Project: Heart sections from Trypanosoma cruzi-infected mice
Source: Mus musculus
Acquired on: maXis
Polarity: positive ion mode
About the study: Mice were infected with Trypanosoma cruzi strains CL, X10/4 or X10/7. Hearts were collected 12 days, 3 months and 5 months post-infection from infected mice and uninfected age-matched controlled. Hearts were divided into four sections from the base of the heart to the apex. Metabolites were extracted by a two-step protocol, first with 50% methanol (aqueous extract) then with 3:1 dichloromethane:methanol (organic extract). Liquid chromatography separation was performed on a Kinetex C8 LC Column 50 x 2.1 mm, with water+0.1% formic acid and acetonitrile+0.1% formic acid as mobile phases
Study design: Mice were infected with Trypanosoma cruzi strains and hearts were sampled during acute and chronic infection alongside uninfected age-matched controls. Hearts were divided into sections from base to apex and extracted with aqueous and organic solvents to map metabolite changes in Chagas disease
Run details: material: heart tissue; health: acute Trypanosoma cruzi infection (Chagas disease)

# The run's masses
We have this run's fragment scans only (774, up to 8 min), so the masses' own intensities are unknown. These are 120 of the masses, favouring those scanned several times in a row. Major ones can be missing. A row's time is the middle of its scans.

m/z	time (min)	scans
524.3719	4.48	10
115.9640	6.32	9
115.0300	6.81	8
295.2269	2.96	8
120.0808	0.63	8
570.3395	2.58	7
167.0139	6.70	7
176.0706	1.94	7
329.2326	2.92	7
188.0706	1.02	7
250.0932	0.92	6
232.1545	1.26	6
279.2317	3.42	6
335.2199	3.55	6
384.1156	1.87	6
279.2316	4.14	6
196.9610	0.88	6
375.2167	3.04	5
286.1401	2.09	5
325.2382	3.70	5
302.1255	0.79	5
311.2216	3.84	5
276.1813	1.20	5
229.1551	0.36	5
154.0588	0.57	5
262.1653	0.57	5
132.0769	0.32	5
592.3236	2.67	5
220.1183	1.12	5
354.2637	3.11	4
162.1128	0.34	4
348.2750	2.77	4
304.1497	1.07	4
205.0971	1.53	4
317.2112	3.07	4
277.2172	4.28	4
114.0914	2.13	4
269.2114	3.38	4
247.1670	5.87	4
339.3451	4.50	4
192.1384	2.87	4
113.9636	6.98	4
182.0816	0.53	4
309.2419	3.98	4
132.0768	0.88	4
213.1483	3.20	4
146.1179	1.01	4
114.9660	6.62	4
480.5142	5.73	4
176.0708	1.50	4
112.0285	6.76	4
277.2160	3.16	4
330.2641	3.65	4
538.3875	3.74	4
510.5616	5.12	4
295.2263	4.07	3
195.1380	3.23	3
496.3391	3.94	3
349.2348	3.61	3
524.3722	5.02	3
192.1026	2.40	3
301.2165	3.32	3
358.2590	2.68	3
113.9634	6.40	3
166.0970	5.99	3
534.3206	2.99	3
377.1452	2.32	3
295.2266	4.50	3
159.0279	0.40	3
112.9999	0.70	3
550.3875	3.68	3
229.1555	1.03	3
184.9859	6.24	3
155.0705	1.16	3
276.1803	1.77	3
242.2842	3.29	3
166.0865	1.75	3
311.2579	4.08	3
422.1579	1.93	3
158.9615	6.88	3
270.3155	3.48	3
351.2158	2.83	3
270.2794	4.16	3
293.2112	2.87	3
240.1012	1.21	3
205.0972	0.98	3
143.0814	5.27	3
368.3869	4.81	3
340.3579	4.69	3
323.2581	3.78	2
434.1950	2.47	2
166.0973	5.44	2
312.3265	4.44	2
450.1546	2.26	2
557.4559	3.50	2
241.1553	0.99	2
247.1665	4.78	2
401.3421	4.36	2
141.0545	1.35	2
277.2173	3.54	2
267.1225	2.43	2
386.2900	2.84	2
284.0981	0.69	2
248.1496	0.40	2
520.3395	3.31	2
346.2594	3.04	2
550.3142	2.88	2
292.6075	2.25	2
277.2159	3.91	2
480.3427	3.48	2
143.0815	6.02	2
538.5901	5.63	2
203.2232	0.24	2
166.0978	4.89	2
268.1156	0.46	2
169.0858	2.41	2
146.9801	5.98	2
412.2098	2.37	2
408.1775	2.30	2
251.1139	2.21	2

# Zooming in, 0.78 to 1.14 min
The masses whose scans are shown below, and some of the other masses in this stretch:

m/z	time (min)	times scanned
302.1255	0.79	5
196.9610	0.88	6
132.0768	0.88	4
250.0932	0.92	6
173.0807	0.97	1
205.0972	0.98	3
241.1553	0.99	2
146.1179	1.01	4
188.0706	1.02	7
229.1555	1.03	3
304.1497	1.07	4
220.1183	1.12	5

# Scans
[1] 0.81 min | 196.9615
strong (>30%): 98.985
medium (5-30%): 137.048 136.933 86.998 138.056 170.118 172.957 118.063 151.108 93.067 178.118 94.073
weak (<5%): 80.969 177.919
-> Reads as inorganic or metal-containing ion.

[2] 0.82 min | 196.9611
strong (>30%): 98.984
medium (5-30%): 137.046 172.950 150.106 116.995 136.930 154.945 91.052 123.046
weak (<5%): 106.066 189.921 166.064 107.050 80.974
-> Reads as inorganic or metal-containing ion.

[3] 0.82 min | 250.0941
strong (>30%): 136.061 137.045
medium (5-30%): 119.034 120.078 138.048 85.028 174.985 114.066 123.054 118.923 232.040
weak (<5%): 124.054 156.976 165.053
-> Assigned product ions: 137.045 C5H5N4O+, 136.061 C5H6N5+. C10H12N5O3+; most likely C10H11N5O3 as [M+H]+. No structure assigned.

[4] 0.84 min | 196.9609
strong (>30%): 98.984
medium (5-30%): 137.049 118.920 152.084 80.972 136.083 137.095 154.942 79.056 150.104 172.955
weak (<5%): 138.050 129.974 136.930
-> Reads as inorganic or metal-containing ion.

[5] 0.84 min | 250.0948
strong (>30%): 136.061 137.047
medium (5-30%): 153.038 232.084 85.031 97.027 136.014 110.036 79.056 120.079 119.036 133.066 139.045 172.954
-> C10H12N5O3+; most likely C10H11N5O3 as [M+H]+. No structure assigned. This scan alone may not settle the call.

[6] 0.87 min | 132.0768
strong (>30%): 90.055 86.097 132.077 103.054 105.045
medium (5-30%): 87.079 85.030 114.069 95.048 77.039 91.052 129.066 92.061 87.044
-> Likely Creatine, CN(CC(=O)O)C(=N)N (C4H9N3O2, [M+H]+).

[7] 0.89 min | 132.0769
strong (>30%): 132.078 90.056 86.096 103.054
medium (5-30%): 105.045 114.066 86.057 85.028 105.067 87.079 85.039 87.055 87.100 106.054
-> Peaks explained: 114.066 C4H8N3O+, 90.056 C3H8NO2+, 87.055 C3H7N2O+, 85.039 C3H5N2O+. Likely Creatine, CN(CC(=O)O)C(=N)N (C4H9N3O2, [M+H]+).

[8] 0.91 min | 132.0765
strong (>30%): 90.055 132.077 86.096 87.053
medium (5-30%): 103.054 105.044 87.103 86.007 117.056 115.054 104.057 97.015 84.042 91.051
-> Likely Creatine, CN(CC(=O)O)C(=N)N (C4H9N3O2, [M+H]+).

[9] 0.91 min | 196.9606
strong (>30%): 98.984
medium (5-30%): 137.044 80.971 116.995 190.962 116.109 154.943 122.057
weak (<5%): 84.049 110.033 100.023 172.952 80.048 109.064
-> Reads as inorganic or metal-containing ion.

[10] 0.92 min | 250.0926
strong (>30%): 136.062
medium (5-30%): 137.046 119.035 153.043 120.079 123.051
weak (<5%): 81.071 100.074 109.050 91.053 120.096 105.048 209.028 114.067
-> Peaks explained: 137.046 C5H5N4O+, 136.062 C5H6N5+. C10H12N5O3+; most likely C10H11N5O3 as [M+H]+. No structure assigned.
Structure candidates for C10H11N5O3 [M+H]+, most likely first: Nc1ncnc2c1ncn2C1OC(CO)C=C1O, p=10%; Nc1ncnc2c1ncn2C1C=C(O)C(CO)O1 (in silico), p=6%; Nc1ncnc2c1ncn2C1OC(CO)C2OC21, p=3%; something else, p=81%

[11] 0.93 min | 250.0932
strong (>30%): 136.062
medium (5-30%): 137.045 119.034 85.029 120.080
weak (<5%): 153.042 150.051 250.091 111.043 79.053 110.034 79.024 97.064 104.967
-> Assigned product ions: 137.045 C5H5N4O+, 136.062 C5H6N5+. C10H12N5O3+; most likely C10H11N5O3 as [M+H]+. No structure assigned.
Structure candidates for C10H11N5O3 [M+H]+, most likely first: Nc1ncnc2c1ncn2C1OC(CO)C=C1O, p=10%; Nc1ncnc2c1ncn2C1C=C(O)C(CO)O1 (in silico), p=6%; Nc1ncnc2c1ncn2C1OC(CO)C2OC21, p=3%; something else, p=81%

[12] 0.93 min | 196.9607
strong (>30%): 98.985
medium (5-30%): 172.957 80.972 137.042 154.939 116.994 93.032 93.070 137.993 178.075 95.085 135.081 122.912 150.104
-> Reads as inorganic or metal-containing ion.

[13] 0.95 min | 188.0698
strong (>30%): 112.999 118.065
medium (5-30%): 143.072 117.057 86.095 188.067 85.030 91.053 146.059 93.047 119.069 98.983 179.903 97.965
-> Peaks explained: 146.059 C9H8NO+, 118.065 C8H8N+. Tentative composition C11H10NO2+. Much of the strong signal is not assigned to this ion.

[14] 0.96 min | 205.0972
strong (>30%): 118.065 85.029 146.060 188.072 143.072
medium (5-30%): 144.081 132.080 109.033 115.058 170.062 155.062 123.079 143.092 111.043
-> Fragments: 118.065 C8H8N+, 85.029 C4H5O2+. C11H13N2O2+; most likely C11H12N2O2 as [M+H]+. No structure assigned.
Structure candidates for C11H12N2O2 [M+H]+, most likely first: Tryptophan, NC(Cc1c[nH]c2ccccc12)C(=O)O, p=36%; something else, p=64%

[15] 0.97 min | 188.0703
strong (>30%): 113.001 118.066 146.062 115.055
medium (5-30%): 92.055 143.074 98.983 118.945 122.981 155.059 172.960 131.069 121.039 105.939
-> Appears at about the same time as scan 14, and together they fit one molecule, C11H12N2O2, as [M+H]+ there and [M+H-NH3]+ here. The ion is then C11H10NO2+.

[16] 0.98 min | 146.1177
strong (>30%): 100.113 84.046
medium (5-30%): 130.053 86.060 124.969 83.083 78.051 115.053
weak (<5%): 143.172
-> Ion formula C7H16NO2+; adduct and structure open. Class: Carboxylic acids and derivatives. This scan alone may not settle the call.

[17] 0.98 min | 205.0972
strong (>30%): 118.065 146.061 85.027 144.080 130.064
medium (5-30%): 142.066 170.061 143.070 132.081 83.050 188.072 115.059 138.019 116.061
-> Fragment formulas: 118.065 C8H8N+, 85.027 C4H5O2+. C11H13N2O2+; most likely C11H12N2O2 as [M+H]+. No structure assigned. Class: Indoles and derivatives.
Structure candidates for C11H12N2O2 [M+H]+, most likely first: Tryptophan, NC(Cc1c[nH]c2ccccc12)C(=O)O, p=36%; something else, p=64%

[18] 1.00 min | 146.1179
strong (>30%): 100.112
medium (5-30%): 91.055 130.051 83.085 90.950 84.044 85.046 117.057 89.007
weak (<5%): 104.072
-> Ion formula C7H16NO2+; adduct and structure open. This scan alone may not settle the call.
Structure candidates for C7H15NO2 [M+H]+, most likely first: 2-Aminoheptanoic acid, CCCCCC(N)C(=O)O, p=20%; CC(C)CC(C)(N)C(=O)O, p=7%; N-Methyl-leucine, CNC(CC(C)C)C(=O)O, p=3%; something else, p=70%

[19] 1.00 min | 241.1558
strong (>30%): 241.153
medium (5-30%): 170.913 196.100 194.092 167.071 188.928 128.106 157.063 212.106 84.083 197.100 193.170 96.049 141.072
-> Tentative composition C12H21N2O3+. This scan alone may not settle the call.

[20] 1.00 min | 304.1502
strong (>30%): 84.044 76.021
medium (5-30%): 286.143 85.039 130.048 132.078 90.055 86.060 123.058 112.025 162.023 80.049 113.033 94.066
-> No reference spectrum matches. Formula: undetermined. Small ions: 90.055 C3H8NO2+, 86.060 C4H8NO+, 85.039 C3H5N2O+, 84.044 C4H6NO+, 80.049 C5H6N+. Often a marker: 84.044 (glutamate or glutamine fragment); isomers are possible.

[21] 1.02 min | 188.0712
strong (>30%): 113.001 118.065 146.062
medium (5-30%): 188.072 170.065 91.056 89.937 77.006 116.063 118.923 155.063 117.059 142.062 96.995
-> Appears at about the same time as scan 14, and together they fit one molecule, C11H12N2O2, as [M+H]+ there and [M+H-NH3]+ here. That would make the ion C11H10NO2+.

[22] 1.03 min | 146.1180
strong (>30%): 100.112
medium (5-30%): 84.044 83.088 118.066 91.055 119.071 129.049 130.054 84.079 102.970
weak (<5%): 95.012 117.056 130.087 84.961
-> Ion formula C7H16NO2+; adduct and structure open. This scan alone may not settle the call.
Structure candidates for C7H15NO2 [M+H]+, most likely first: 2-Aminoheptanoic acid, CCCCCC(N)C(=O)O, p=23%; CC(C)CC(C)(N)C(=O)O, p=8%; N-Methyl-leucine, CNC(CC(C)C)C(=O)O, p=3%; something else, p=66%

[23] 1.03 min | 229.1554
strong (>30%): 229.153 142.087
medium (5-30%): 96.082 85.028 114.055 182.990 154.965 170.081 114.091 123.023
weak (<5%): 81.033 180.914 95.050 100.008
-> Ion formula C11H21N2O3+; adduct and structure open. This scan alone may not settle the call.

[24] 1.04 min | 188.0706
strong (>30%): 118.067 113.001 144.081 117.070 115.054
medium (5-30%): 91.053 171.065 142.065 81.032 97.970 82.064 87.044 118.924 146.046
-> Comes out with scan 14, and the two masses fit one molecule, C11H12N2O2, as [M+H]+ there and [M+H-NH3]+ here. That would make the ion C11H10NO2+.

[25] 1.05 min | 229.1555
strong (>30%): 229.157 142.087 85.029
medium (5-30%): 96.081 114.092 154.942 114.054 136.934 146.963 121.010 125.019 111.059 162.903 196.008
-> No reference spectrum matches. Formula: undetermined. Small ions: 114.054 C5H8NO2+, 96.081 C6H10N+, 85.029 C4H5O2+.

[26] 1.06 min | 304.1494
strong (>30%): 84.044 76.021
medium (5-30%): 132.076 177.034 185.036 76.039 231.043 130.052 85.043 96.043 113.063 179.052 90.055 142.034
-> Peaks explained: 132.076 C4H10N3O2+, 84.044 C4H6NO+. Tentative composition C12H22N3O6+.

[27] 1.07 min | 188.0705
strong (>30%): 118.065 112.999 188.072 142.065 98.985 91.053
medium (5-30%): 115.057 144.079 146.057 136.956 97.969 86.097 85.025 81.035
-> Elutes with scan 14, and the two masses fit one molecule, C11H12N2O2, as [M+H]+ there and [M+H-NH3]+ here. So this ion is probably C11H10NO2+.

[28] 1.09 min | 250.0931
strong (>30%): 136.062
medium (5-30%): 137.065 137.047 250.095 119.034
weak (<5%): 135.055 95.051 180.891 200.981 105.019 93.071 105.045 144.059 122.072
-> C10H12N5O3+; most likely C10H11N5O3 as [M+H]+. No structure assigned.
Structure candidates for C10H11N5O3 [M+H]+, most likely first: Nc1ncnc2c1ncn2C1OC(CO)C=C1O, p=10%; Nc1ncnc2c1ncn2C1C=C(O)C(CO)O1 (in silico), p=6%; Nc1ncnc2c1ncn2C1OC(CO)C2OC21, p=3%; something else, p=81%

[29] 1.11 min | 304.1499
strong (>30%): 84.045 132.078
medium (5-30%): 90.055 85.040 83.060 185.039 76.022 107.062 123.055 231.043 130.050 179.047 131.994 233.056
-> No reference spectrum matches. Tentative formulas, best first: C12H22N3O6+ 0.11. Small ions: 130.050 C5H8NO3+, 90.055 C3H8NO2+, 85.040 C3H5N2O+, 84.045 C4H6NO+, 83.060 C4H7N2+. Often a marker: 84.045 (glutamate or glutamine fragment); isomers are possible.

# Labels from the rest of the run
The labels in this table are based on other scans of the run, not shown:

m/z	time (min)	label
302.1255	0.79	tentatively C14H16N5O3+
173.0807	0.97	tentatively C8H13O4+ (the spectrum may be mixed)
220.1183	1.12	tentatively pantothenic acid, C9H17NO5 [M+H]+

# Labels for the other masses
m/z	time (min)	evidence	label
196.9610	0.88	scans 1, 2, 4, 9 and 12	probably an inorganic or metal-containing ion
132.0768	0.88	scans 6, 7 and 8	likely Creatine, C4H9N3O2 [M+H]+
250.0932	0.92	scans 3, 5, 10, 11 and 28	probably C10H11N5O3 [M+H]+
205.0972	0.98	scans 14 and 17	probably C11H12N2O2 [M+H]+
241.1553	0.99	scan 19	tentatively C12H21N2O3+
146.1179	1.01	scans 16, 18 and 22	probably C7H16NO2+
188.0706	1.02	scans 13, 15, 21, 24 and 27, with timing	probably [M+H-NH3]+ of the molecule that gives 205.0972 (C11H12N2O2)
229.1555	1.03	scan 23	probably C11H21N2O3+
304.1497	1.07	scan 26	tentatively C12H22N3O6+

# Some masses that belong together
- At 0.98 min, 2 masses probably come from one molecule, C11H12N2O2: 205.0972 [M+H]+ and 188.0706 [M+H-NH3]+.